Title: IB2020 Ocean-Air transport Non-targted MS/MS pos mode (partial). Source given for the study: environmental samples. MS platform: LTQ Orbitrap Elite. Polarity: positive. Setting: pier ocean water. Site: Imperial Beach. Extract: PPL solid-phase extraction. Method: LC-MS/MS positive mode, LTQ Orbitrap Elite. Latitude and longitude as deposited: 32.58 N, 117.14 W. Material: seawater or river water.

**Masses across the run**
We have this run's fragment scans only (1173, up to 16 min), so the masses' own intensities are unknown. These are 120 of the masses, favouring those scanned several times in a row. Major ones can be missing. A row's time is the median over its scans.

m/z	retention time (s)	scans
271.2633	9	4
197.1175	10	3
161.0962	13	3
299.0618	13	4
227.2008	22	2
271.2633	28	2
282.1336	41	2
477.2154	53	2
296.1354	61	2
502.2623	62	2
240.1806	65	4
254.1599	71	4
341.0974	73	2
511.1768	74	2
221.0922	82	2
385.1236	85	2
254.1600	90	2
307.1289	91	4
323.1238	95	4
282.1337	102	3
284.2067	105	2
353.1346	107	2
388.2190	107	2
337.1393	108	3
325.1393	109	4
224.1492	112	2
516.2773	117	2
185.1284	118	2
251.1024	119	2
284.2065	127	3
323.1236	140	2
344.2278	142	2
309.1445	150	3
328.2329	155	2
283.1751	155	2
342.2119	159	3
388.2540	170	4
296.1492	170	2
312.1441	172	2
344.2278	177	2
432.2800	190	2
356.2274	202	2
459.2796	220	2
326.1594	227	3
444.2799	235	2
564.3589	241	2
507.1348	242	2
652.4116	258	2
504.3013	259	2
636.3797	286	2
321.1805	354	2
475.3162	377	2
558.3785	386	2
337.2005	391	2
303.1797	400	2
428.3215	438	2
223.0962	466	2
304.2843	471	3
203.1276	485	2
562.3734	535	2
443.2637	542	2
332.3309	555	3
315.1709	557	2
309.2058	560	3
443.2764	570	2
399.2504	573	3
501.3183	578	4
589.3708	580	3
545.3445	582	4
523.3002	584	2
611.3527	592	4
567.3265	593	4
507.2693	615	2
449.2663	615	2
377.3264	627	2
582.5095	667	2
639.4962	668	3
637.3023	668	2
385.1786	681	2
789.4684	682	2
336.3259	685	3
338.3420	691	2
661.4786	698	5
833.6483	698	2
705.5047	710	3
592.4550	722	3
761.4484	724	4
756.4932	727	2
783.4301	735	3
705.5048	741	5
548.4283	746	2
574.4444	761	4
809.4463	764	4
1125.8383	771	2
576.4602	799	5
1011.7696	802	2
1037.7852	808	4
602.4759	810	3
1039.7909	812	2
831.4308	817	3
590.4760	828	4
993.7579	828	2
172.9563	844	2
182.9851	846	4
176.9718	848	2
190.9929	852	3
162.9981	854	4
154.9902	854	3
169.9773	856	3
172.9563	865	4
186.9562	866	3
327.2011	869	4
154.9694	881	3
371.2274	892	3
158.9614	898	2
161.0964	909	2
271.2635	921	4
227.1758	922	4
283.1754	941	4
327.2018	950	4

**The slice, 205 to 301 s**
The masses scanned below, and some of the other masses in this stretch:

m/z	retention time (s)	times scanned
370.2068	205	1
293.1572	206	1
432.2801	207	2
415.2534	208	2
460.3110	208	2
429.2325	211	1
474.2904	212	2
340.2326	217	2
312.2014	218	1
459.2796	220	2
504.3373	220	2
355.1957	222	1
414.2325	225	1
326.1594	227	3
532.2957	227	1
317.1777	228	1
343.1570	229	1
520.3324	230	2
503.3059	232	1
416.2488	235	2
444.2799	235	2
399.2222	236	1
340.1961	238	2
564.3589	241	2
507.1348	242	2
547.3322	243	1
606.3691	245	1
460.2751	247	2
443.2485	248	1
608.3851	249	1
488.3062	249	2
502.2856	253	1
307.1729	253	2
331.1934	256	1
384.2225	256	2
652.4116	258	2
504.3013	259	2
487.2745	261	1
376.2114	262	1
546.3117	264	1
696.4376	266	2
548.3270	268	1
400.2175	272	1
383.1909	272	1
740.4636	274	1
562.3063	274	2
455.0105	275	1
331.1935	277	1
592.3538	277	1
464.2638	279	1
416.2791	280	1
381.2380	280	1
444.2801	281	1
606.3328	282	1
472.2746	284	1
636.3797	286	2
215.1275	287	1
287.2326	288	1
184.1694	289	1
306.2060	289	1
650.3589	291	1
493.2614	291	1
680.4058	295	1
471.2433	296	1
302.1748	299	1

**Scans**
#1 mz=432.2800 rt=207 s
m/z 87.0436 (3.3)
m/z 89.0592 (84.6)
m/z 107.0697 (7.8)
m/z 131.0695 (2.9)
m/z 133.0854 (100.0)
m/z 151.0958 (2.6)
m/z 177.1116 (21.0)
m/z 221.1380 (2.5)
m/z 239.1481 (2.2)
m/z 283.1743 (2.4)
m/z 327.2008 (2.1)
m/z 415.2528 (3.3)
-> Likely Nonaethylene glycol, OCCOCCOCCOCCOCCOCCOCCOCCOCCO (C18H38O10, [M+NH4]+). Likely class: Organooxygen compounds.
Peaks: 89.0592: C4H9O2+ | 107.0697: C4H11O3+ | 133.0854: C6H13O3+ | 177.1116: C8H17O4+
Chance of each structure for C18H38O10 [M+NH4]+: Nonaethylene glycol, OCCOCCOCCOCCOCCOCCOCCOCCOCCO 88% | none of these 12%

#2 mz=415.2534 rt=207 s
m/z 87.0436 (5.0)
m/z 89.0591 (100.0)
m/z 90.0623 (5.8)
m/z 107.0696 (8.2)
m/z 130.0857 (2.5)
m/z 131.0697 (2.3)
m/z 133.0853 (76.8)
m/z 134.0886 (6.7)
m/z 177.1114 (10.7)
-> Comes out with scan 1, and the two masses fit one molecule, C18H38O10, as [M+NH4]+ there and [M+H]+ here. C18H38O10, [M+H]+: Nonaethylene glycol or an isomer (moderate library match). OCCOCCOCCOCCOCCOCCOCCOCCOCCO. Belongs to Organic oxygen compounds / Organooxygen compounds.
Peaks: 87.0436: C4H7O2+ | 89.0591: C4H9O2+ | 107.0696: C4H11O3+ | 131.0697: C6H11O3+ | 133.0853: C6H13O3+ | 177.1114: C8H17O4+

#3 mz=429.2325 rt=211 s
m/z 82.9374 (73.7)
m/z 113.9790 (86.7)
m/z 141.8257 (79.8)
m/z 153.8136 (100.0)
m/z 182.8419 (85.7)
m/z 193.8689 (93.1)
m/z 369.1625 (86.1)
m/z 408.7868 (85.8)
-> Best ion formula, uncertain: C18H37O11+. A better scan would help confirm this.

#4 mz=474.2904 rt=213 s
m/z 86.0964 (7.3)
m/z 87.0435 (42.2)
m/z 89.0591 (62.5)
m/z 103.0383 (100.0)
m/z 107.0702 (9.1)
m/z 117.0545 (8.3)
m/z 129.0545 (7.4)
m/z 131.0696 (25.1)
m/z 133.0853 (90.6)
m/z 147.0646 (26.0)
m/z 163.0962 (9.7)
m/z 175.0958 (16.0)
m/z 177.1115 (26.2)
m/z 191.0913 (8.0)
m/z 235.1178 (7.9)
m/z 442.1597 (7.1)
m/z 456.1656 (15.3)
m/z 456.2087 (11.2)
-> C20H44NO11+; most likely C20H40O11 as [M+NH4]+. No structure assigned.
Peaks: 87.0435: C4H7O2+ | 89.0591: C4H9O2+ | 103.0383: C4H7O3+ | 107.0702: C4H11O3+ | 117.0545: C5H9O3+ | 129.0545: C6H9O3+ | 131.0696: C6H11O3+ | 133.0853: C6H13O3+ | 147.0646: C6H11O4+ | 163.0962: C7H15O4+ | 175.0958: C8H15O4+ | 177.1115: C8H17O4+ | 191.0913: C8H15O5+
Chance of each structure for C20H40O11 [M+NH4]+: CCOC(=O)COCCOCCOCCOCCOCCOCCOCCOCCO (in silico) 19% | none of these 81%

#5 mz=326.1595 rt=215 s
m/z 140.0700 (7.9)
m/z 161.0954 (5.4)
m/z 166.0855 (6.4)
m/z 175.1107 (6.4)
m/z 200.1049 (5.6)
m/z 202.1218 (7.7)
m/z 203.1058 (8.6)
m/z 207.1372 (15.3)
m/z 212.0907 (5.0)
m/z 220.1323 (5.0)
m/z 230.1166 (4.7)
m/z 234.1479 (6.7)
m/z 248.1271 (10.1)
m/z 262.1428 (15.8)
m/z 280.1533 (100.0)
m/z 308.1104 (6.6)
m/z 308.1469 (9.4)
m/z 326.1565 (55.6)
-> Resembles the [M+H]+ spectrum of 3-Pyrrolidineacetic acid, 2-carboxy-4-[(1Z,3E,5R)-5-carboxy-1-methyl-1,3-hexadien-1-yl]-, (2S,3S,4S)- (CC(=CC=CC(C)C(=O)O)C1CNC(C(=O)O)C1CC(=O)O, m/z 312.1442); the precursor differs by +CH2. Likely C16H23NO6, observed as [M+H]+. Treat the relationship as a lead only.
Peaks: 140.0700: C7H10NO2+ | 161.0954: C11H13O+ | 166.0855: C9H12NO2+ | 175.1107: C12H15O+ | 202.1218: C13H16NO+ | 203.1058: C13H15O2+ | 207.1372: C13H19O2+ | 212.0907: C10H14NO4+ | 220.1323: C13H18NO2+ | 230.1166: C14H16NO2+ | 234.1479: C14H20NO2+ | 248.1271: C14H18NO3+ | 262.1428: C15H20NO3+ | 280.1533: C15H22NO4+ | 308.1469: C16H22NO5+ | 326.1565: C16H24NO6+ precursor

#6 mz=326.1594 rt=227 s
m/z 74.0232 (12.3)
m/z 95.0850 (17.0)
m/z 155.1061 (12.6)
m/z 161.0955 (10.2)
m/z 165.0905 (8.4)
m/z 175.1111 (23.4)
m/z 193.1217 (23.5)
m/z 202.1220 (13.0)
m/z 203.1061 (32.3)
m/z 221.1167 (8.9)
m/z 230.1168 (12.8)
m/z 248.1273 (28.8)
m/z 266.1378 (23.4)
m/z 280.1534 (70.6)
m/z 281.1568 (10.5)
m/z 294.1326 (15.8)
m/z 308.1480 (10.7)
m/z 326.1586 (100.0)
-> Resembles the [M+H]+ spectrum of 3-Pyrrolidineacetic acid, 2-carboxy-4-[(1Z,3E,5R)-5-carboxy-1-methyl-1,3-hexadien-1-yl]-, (2S,3S,4S)- (CC(=CC=CC(C)C(=O)O)C1CNC(C(=O)O)C1CC(=O)O, m/z 312.1442); the precursor differs by +CH2. Likely C16H23NO6, observed as [M+H]+. The link is tentative.
Peaks: 95.0850: C7H11+ | 155.1061: C9H15O2+ | 161.0955: C11H13O+ | 165.0905: C10H13O2+ | 175.1111: C12H15O+ | 193.1217: C12H17O2+ | 202.1220: C13H16NO+ | 203.1061: C13H15O2+ | 221.1167: C13H17O3+ | 230.1168: C14H16NO2+ | 248.1273: C14H18NO3+ | 266.1378: C14H20NO4+ | 280.1534: C15H22NO4+ | 294.1326: C15H20NO5+ | 308.1480: C16H22NO5+ | 326.1586: C16H24NO6+ precursor

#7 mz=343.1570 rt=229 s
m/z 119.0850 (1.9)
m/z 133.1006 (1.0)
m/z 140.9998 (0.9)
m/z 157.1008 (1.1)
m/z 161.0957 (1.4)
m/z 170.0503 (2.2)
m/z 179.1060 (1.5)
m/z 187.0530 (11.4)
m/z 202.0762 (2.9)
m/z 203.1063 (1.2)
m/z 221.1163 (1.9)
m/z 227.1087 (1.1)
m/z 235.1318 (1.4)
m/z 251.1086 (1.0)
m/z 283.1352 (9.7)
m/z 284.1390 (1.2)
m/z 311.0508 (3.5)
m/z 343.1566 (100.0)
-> Mass differences fit C2H4O2 to 283.1352. Small ions: 157.1008 C12H13+, 133.1006 C10H13+, 119.0850 C9H11+.

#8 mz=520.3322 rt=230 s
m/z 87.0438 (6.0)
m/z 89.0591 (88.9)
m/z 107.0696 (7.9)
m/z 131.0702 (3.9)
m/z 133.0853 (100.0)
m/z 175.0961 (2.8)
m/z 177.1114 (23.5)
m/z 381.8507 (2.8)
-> Neutral formula C22H46O12 ([M+NH4]+); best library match undecaethylene glycol, SMILES OCCOCCOCCOCCOCCOCCOCCOCCOCCOCCOCCO. Belongs to Organooxygen compounds.
Peaks: 87.0438: C4H7O2+ | 89.0591: C4H9O2+ | 131.0702: C6H11O3+ | 133.0853: C6H13O3+ | 175.0961: C8H15O4+ | 177.1114: C8H17O4+

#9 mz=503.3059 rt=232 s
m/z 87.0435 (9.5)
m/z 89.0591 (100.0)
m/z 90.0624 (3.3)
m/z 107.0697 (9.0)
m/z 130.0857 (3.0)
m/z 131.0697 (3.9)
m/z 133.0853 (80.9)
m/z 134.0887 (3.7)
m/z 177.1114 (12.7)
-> Elutes with scan 8, and the two masses fit one molecule, C22H46O12, as [M+NH4]+ there and [M+H]+ here. C22H46O12, seen as [M+H]+. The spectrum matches undecaethylene glycol, OCCOCCOCCOCCOCCOCCOCCOCCOCCOCCOCCO (MSI level 2). Belongs to Organic oxygen compounds > Organooxygen compounds.
Peaks: 87.0435: C4H7O2+ | 89.0591: C4H9O2+ | 107.0697: C4H11O3+ | 131.0697: C6H11O3+ | 133.0853: C6H13O3+ | 177.1114: C8H17O4+

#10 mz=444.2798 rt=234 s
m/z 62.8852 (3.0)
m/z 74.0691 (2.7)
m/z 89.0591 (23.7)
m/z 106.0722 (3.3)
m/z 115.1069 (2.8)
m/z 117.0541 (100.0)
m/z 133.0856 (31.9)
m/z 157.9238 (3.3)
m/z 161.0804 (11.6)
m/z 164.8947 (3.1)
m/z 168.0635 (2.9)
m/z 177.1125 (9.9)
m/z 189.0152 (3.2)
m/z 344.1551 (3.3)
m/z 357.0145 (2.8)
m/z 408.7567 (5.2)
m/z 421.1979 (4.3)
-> C19H42NO10+; most likely C19H38O10 as [M+NH4]+. No structure assigned. Likely class: Carboxylic acids and derivatives.
Peaks: 89.0591: C4H9O2+ | 117.0541: C5H9O3+ | 133.0856: C6H13O3+ | 161.0804: C7H13O4+

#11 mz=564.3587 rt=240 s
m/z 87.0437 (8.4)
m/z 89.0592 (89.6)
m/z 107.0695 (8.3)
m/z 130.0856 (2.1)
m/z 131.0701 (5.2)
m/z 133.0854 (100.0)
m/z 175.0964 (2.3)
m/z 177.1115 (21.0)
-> Level 3: C24H50O13 | [M+NH4]+ | dodecaethylene glycol or isomer | OCCOCCOCCOCCOCCOCCOCCOCCOCCOCCOCCOCCO. Compound class: Organic oxygen compounds / Organooxygen compounds.
Peaks: 87.0437: C4H7O2+ | 89.0592: C4H9O2+ | 131.0701: C6H11O3+ | 133.0854: C6H13O3+ | 175.0964: C8H15O4+ | 177.1115: C8H17O4+

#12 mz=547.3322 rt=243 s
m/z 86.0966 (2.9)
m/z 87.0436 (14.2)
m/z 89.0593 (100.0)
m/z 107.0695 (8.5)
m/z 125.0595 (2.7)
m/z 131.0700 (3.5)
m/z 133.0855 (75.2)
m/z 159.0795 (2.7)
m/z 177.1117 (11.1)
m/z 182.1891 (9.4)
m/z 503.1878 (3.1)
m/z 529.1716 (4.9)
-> Appears at about the same time as scan 11, and the two masses fit one molecule, C24H50O13, as [M+NH4]+ there and [M+H]+ here. Likely dodecaethylene glycol, OCCOCCOCCOCCOCCOCCOCCOCCOCCOCCOCCOCCO (C24H50O13, [M+H]+). Likely class: Organooxygen compounds.
Peaks: 87.0436: C4H7O2+ | 89.0593: C4H9O2+ | 107.0695: C4H11O3+ | 133.0855: C6H13O3+ | 177.1117: C8H17O4+
Chance of each structure for C24H50O13 [M+H]+: dodecaethylene glycol, OCCOCCOCCOCCOCCOCCOCCOCCOCCOCCOCCOCCO 82% | none of these 18%

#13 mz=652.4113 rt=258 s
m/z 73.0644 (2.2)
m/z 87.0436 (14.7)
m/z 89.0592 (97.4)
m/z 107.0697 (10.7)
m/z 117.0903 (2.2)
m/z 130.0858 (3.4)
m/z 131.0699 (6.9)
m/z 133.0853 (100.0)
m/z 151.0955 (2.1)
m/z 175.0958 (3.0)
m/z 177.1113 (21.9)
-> Tentative: HO-PEG14-OH (C28H58O15, [M+NH4]+), OCCOCCOCCOCCOCCOCCOCCOCCOCCOCCOCCOCCOCCOCCO, or a close isomer.
Peaks: 73.0644: C4H9O+ | 87.0436: C4H7O2+ | 89.0592: C4H9O2+ | 117.0903: C6H13O2+ | 131.0699: C6H11O3+ | 133.0853: C6H13O3+ | 175.0958: C8H15O4+ | 177.1113: C8H17O4+

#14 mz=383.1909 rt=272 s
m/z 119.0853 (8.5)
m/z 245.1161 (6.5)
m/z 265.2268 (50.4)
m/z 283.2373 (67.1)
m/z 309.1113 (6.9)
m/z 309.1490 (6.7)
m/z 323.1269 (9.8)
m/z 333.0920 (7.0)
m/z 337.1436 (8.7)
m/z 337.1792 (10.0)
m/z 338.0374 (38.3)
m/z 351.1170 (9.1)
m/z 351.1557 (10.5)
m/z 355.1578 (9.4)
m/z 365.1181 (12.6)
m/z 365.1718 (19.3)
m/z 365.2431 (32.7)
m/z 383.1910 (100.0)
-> Best ion formula, uncertain: C16H31O10+. A better scan would help confirm this.

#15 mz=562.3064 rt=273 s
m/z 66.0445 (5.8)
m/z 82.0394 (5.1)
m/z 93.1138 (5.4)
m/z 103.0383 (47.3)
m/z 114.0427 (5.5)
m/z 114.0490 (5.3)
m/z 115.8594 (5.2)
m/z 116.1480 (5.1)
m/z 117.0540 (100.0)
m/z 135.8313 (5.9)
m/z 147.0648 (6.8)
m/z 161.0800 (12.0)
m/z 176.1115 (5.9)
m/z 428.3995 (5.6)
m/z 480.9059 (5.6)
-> Tentatively COC(=O)COCCOCCOCCOCCOCCOCCOCCOCCOCCOCC(=O)O (C23H44O14, [M+NH4]+). Likely class: Carboxylic acids and derivatives. A better scan would help confirm this.
Peaks: 103.0383: C4H7O3+ | 117.0540: C5H9O3+ | 147.0648: C6H11O4+ | 161.0800: C7H13O4+
Chance of each structure for C23H44O14 [M+NH4]+: COC(=O)COCCOCCOCCOCCOCCOCCOCCOCCOCCOCC(=O)O 57% | none of these 43%

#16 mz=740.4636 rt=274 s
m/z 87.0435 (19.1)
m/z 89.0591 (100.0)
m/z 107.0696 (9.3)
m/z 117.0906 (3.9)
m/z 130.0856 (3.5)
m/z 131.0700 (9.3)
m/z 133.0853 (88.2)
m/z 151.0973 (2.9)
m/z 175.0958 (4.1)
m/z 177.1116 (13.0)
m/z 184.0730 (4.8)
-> Likely HO-PEG16-OH, OCCOCCOCCOCCOCCOCCOCCOCCOCCOCCOCCOCCOCCOCCOCCOCCO (C32H66O17, [M+NH4]+). Likely class: Organooxygen compounds.
Peaks: 87.0435: C4H7O2+ | 89.0591: C4H9O2+ | 107.0696: C4H11O3+ | 131.0700: C6H11O3+ | 133.0853: C6H13O3+ | 175.0958: C8H15O4+ | 177.1116: C8H17O4+
Chance of each structure for C32H66O17 [M+NH4]+: HO-PEG16-OH, OCCOCCOCCOCCOCCOCCOCCOCCOCCOCCOCCOCCOCCOCCOCCOCCO 82% | none of these 18%

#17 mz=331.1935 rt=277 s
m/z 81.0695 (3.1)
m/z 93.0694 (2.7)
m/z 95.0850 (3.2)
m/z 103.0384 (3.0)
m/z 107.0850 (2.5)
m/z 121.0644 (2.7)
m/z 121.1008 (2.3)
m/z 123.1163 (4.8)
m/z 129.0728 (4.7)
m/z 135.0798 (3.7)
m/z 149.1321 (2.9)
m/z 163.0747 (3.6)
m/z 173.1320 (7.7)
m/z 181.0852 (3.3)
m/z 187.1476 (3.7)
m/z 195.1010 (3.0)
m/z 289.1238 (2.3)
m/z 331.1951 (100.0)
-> Tentative formulas, best first: C17H31O4S+, score 0.59. Top candidate: [M+H]+ of C17H30O4S. Under C17H31O4S+: fragments: 195.1010 C11H15O3+, 187.1476 C14H19+, 181.0852 C10H13O3+, 173.1320 C13H17+, 163.0747 C10H11O2+, 149.1321 C11H17+, 135.0798 C9H11O+, 129.0728 C7H13S+, 123.1163 C9H15+, 121.1008 C9H13+, 121.0644 C8H9O+, 107.0850 C8H11+, 103.0384 C4H7O3+, 95.0850 C7H11+, 93.0694 C7H9+, 81.0695 C6H9+.

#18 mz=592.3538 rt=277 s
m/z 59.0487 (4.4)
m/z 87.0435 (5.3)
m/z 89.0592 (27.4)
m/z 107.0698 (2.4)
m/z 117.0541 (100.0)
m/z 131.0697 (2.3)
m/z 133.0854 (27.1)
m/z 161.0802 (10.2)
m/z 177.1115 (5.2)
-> Likely COC(=O)COCCOCCOCCOCCOCCOCCOCCOCCOCCOCCOCCO (C25H50O14, [M+NH4]+). Likely class: Carboxylic acids and derivatives.
Peaks: 59.0487: C3H7O+ | 87.0435: C4H7O2+ | 89.0592: C4H9O2+ | 117.0541: C5H9O3+ | 133.0854: C6H13O3+ | 161.0802: C7H13O4+ | 177.1115: C8H17O4+
Chance of each structure for C25H50O14 [M+NH4]+: COC(=O)COCCOCCOCCOCCOCCOCCOCCOCCOCCOCCOCCO 74% | none of these 26%

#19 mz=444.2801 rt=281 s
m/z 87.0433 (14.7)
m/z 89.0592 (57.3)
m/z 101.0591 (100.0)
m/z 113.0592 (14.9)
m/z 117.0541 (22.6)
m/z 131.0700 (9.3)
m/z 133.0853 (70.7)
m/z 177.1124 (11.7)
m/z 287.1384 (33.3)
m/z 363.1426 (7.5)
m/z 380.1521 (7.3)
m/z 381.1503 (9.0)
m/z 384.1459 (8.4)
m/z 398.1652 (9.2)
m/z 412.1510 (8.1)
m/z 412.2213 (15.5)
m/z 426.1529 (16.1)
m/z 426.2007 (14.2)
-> Tentative formulas, best first: C19H42NO10+, score 0.54. Under C19H42NO10+: fragments: 133.0853 C6H13O3+, 131.0700 C6H11O3+, 117.0541 C5H9O3+, 113.0592 C6H9O2+, 101.0591 C5H9O2+, 89.0592 C4H9O2+, 87.0433 C4H7O2+.

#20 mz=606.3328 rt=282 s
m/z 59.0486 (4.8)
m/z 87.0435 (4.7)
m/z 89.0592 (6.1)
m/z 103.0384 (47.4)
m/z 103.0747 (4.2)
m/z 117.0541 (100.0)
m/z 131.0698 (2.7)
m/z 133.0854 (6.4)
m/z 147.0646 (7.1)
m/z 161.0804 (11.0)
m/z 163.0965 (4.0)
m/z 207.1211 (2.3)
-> Likely COC(=O)COCCOCCOCCOCCOCCOCCOCCOCCOCCOCCOCC(=O)O (C25H48O15, [M+NH4]+). Likely class: Carboxylic acids and derivatives.
Peaks: 59.0486: C3H7O+ | 87.0435: C4H7O2+ | 89.0592: C4H9O2+ | 103.0384: C4H7O3+ | 103.0747: C5H11O2+ | 117.0541: C5H9O3+ | 133.0854: C6H13O3+ | 147.0646: C6H11O4+ | 161.0804: C7H13O4+
Chance of each structure for C25H48O15 [M+NH4]+: COC(=O)COCCOCCOCCOCCOCCOCCOCCOCCOCCOCCOCC(=O)O 71% | none of these 29%

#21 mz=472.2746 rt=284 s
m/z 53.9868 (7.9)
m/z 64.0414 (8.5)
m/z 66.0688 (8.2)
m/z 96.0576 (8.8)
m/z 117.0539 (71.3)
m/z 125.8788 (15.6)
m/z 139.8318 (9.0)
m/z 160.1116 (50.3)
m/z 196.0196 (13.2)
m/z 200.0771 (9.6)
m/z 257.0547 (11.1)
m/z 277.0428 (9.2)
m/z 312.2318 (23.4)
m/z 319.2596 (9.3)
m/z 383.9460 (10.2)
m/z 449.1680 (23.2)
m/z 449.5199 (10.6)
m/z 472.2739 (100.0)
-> The ion is C20H42NO11+. A better scan would help confirm this.

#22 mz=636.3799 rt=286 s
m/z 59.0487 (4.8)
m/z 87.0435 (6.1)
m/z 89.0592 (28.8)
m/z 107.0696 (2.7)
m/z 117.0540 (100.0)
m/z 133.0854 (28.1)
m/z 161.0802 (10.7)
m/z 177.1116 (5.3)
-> Likely COC(=O)COCCOCCOCCOCCOCCOCCOCCOCCOCCOCCOCCOCCO (C27H54O15, [M+NH4]+). Likely class: Carboxylic acids and derivatives.
Peaks: 59.0487: C3H7O+ | 87.0435: C4H7O2+ | 89.0592: C4H9O2+ | 117.0540: C5H9O3+ | 133.0854: C6H13O3+ | 161.0802: C7H13O4+ | 177.1116: C8H17O4+
Chance of each structure for C27H54O15 [M+NH4]+: COC(=O)COCCOCCOCCOCCOCCOCCOCCOCCOCCOCCOCCOCCO 74% | O=C(O)CCOCCOCCOCCOCCOCCOCCOCCOCCOCCOCCOCCOCCO 6% | none of these 20%

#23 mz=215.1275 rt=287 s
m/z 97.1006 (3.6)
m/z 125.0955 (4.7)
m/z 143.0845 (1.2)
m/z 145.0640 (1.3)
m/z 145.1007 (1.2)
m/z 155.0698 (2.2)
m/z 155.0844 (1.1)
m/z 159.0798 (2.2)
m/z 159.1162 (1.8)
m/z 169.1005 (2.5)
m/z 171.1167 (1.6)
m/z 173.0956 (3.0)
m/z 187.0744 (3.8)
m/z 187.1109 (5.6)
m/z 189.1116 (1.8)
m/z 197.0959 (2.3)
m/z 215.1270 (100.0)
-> Best ion formula, uncertain: C11H19O4+.

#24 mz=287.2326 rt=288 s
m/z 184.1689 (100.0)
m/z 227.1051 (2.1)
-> Best ion formula, uncertain: C15H31N2O3+. Likely class: Carboxylic acids and derivatives.
Peaks: 184.1689: C11H22NO+
Chance of each structure for C15H30N2O3 [M+H]+: carboxymethyl-dimethyl-[3-(octanoylamino)propyl]azanium, CCCCCCCC(=O)NCCC[N+](C)(C)CC(=O)[O-] 49% | none of these 51%

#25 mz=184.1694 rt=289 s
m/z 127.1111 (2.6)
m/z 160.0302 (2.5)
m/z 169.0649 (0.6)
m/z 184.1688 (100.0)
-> The ion is C11H22NO+.

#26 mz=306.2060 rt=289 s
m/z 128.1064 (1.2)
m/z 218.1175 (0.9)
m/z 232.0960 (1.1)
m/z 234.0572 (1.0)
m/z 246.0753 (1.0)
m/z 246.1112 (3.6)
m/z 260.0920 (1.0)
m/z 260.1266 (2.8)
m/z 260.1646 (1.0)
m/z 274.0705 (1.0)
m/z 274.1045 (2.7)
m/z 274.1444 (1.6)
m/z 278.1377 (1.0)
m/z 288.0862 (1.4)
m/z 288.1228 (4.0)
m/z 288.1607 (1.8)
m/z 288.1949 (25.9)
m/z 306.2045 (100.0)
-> C18H28NO3+; most likely C18H27NO3 as [M+H]+. No structure assigned.
Peaks: 128.1064: C7H14NO+ | 288.1949: C18H26NO2+ | 306.2045: C18H28NO3+ precursor
Chance of each structure for C18H27NO3 [M+H]+: Preubetain E, CN1C(CCCCCC(=O)O)CC(O)C1Cc1ccccc1 10% | CCCCCC(O)C=CCNC(Cc1ccccc1)C(=O)O 3% | CC(CCC(=O)O)C1CCC2C3CCC(=O)NC3=CCC12C 3% | none of these 84%

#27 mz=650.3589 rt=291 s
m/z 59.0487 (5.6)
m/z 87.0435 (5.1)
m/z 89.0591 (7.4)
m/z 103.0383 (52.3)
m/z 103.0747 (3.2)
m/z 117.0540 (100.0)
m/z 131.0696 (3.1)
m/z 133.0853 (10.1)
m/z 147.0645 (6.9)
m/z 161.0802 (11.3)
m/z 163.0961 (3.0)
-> Likely COC(=O)COCCOCCOCCOCCOCCOCCOCCOCCOCCOCCOCCOCC(=O)O (C27H52O16, [M+NH4]+). Likely class: Carboxylic acids and derivatives.
Peaks: 59.0487: C3H7O+ | 87.0435: C4H7O2+ | 89.0591: C4H9O2+ | 103.0383: C4H7O3+ | 117.0540: C5H9O3+ | 133.0853: C6H13O3+ | 147.0645: C6H11O4+ | 161.0802: C7H13O4+
Chance of each structure for C27H52O16 [M+NH4]+: COC(=O)COCCOCCOCCOCCOCCOCCOCCOCCOCCOCCOCCOCC(=O)O 71% | none of these 29%

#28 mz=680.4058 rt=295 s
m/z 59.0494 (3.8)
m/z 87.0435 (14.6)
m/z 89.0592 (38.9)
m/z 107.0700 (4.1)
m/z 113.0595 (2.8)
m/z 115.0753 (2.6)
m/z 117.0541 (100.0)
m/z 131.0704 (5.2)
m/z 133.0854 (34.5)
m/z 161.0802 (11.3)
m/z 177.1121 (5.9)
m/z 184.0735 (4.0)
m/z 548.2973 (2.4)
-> Tentatively COC(=O)COCCOCCOCCOCCOCCOCCOCCOCCOCCOCCOCCOCCOCCO (C29H58O16, [M+NH4]+). Likely class: Carboxylic acids and derivatives.
Peaks: 87.0435: C4H7O2+ | 89.0592: C4H9O2+ | 107.0700: C4H11O3+ | 117.0541: C5H9O3+ | 131.0704: C6H11O3+ | 133.0854: C6H13O3+ | 161.0802: C7H13O4+ | 177.1121: C8H17O4+
Chance of each structure for C29H58O16 [M+NH4]+: COC(=O)COCCOCCOCCOCCOCCOCCOCCOCCOCCOCCOCCOCCOCCO 68% | O=C(O)CCOCCOCCOCCOCCOCCOCCOCCOCCOCCOCCOCCOCCOCCO 3% | none of these 29%

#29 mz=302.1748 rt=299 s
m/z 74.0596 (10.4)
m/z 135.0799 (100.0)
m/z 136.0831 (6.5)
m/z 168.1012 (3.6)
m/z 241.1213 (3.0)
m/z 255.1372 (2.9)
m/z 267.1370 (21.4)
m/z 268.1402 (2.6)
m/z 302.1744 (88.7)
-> Tentatively 4-[2-[4-(3-amino-2-hydroxypropoxy)phenyl]propan-2-yl]phenol, CC(C)(c1ccc(O)cc1)c1ccc(OCC(O)CN)cc1 (C18H23NO3, [M+H]+). Likely class: Benzene and substituted derivatives.
Peaks: 74.0596: C3H8NO+ | 135.0799: C9H11O+ | 267.1370: C18H19O2+ | 302.1744: C18H24NO3+ precursor
Chance of each structure: 4-[2-[4-(3-amino-2-hydroxypropoxy)phenyl]propan-2-yl]phenol, CC(C)(c1ccc(O)cc1)c1ccc(OCC(O)CN)cc1 as [M+H]+ 60% | 4-[2-[4-(oxiran-2-ylmethoxy)phenyl]propan-2-yl]phenol, CC(C)(c1ccc(O)cc1)c1ccc(OCC2CO2)cc1 as [M+NH4]+ 3% | none of these 37%

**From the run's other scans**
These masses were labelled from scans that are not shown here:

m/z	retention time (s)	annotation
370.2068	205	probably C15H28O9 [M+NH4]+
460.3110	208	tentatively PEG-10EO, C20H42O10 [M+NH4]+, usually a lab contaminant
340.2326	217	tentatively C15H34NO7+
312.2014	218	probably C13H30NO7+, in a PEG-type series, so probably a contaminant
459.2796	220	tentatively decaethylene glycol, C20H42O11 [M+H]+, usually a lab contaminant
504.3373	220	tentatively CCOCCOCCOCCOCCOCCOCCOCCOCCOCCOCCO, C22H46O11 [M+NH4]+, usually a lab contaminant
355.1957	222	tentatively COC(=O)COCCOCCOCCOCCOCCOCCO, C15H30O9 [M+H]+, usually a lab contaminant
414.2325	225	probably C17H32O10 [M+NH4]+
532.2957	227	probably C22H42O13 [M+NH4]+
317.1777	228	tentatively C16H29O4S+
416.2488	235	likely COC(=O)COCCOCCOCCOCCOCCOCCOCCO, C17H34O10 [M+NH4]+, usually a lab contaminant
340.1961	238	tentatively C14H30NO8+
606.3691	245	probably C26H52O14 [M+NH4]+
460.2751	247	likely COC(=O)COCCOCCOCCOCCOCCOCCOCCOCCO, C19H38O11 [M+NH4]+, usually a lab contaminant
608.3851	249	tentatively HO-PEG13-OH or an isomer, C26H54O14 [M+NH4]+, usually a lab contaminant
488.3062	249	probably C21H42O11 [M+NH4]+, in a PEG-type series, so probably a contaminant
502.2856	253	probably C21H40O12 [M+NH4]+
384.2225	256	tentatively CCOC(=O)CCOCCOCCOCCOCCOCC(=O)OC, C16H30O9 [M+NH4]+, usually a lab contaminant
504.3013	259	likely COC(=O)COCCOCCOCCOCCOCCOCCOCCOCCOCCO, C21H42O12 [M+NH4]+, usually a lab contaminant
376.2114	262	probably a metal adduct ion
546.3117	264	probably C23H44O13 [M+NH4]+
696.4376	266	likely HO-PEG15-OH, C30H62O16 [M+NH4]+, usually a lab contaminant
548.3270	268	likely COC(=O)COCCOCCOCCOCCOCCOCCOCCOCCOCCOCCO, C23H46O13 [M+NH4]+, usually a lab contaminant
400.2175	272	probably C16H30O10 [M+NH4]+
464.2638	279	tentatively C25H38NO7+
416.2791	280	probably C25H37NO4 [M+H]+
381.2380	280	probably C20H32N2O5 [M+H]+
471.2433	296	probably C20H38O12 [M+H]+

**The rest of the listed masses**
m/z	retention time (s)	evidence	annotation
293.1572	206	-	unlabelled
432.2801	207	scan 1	likely Nonaethylene glycol, C18H38O10 [M+NH4]+, usually a lab contaminant
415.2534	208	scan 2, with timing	probably [M+H]+ of the molecule that gives 432.2801 (likely Nonaethylene glycol), usually a lab contaminant
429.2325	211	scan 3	tentatively C18H37O11+
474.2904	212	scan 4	probably C20H40O11 [M+NH4]+, in a PEG-type series, so probably a contaminant
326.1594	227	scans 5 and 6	probably C16H23NO6 [M+H]+
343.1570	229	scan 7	unlabelled
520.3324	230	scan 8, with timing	probably [M+NH4]+ of the molecule that gives 503.3059 (putatively undecaethylene glycol), usually a lab contaminant
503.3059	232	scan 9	putatively undecaethylene glycol, C22H46O12 [M+H]+, usually a lab contaminant
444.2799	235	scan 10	probably C19H38O10 [M+NH4]+, in a PEG-type series, so probably a contaminant
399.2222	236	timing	probably [M+H]+ of the molecule that gives 416.2488 (likely COC(=O)COCCOCCOCCOCCOCCOCCOCCO), usually a lab contaminant
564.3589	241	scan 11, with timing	probably [M+NH4]+ of the molecule that gives 547.3322 (likely dodecaethylene glycol), usually a lab contaminant
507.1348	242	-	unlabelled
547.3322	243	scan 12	likely dodecaethylene glycol, C24H50O13 [M+H]+, usually a lab contaminant
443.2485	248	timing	probably [M+H]+ of the molecule that gives 460.2751 (likely COC(=O)COCCOCCOCCOCCOCCOCCOCCOCCO), usually a lab contaminant
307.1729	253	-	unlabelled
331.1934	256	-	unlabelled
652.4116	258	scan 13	tentatively HO-PEG14-OH or an isomer, C28H58O15 [M+NH4]+, usually a lab contaminant
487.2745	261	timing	probably [M+H]+ of the molecule that gives 504.3013 (likely COC(=O)COCCOCCOCCOCCOCCOCCOCCOCCOCCO), usually a lab contaminant
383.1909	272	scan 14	tentatively C16H31O10+
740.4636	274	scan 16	likely HO-PEG16-OH, C32H66O17 [M+NH4]+, usually a lab contaminant
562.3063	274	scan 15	tentatively COC(=O)COCCOCCOCCOCCOCCOCCOCCOCCOCCOCC(=O)O, C23H44O14 [M+NH4]+, usually a lab contaminant
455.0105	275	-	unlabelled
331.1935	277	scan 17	unlabelled
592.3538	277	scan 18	likely COC(=O)COCCOCCOCCOCCOCCOCCOCCOCCOCCOCCOCCO, C25H50O14 [M+NH4]+, usually a lab contaminant
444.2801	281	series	probably a PEG-type polymer or detergent, in a series 44.026 Da apart in neutral mass
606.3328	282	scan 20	likely COC(=O)COCCOCCOCCOCCOCCOCCOCCOCCOCCOCCOCC(=O)O, C25H48O15 [M+NH4]+, usually a lab contaminant
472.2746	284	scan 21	probably C20H42NO11+
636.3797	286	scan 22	likely COC(=O)COCCOCCOCCOCCOCCOCCOCCOCCOCCOCCOCCOCCO, C27H54O15 [M+NH4]+, usually a lab contaminant
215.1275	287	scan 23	tentatively C11H19O4+
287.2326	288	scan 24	tentatively C15H31N2O3+
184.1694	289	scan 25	probably C11H22NO+
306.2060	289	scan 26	probably C18H27NO3 [M+H]+
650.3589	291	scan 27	likely COC(=O)COCCOCCOCCOCCOCCOCCOCCOCCOCCOCCOCCOCC(=O)O, C27H52O16 [M+NH4]+, usually a lab contaminant
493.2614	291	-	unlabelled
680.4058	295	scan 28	tentatively COC(=O)COCCOCCOCCOCCOCCOCCOCCOCCOCCOCCOCCOCCOCCO, C29H58O16 [M+NH4]+, usually a lab contaminant
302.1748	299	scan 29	tentatively 4-[2-[4-(3-amino-2-hydroxypropoxy)phenyl]propan-2-yl]phenol, C18H23NO3 [M+H]+, usually a lab contaminant

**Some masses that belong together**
- At 207 s, 2 masses probably come from one molecule, likely Nonaethylene glycol (C18H38O10), usually a lab contaminant: 432.2801 [M+NH4]+ and 415.2534 [M+H]+.
- At 232 s, 2 masses probably come from one molecule, putatively undecaethylene glycol (C22H46O12), usually a lab contaminant: 503.3059 [M+H]+ and 520.3324 [M+NH4]+.
- At 235 s, 2 masses probably come from one molecule, likely COC(=O)COCCOCCOCCOCCOCCOCCOCCO (C17H34O10), usually a lab contaminant: 416.2488 [M+NH4]+ and 399.2222 [M+H]+.
- At 243 s, 2 masses probably come from one molecule, likely dodecaethylene glycol (C24H50O13), usually a lab contaminant: 547.3322 [M+H]+ and 564.3589 [M+NH4]+.
- At 247 s, 2 masses probably come from one molecule, likely COC(=O)COCCOCCOCCOCCOCCOCCOCCOCCO (C19H38O11), usually a lab contaminant: 460.2751 [M+NH4]+ and 443.2485 [M+H]+.
- At 259 s, 2 masses probably come from one molecule, likely COC(=O)COCCOCCOCCOCCOCCOCCOCCOCCOCCO (C21H42O12), usually a lab contaminant: 504.3013 [M+NH4]+ and 487.2745 [M+H]+.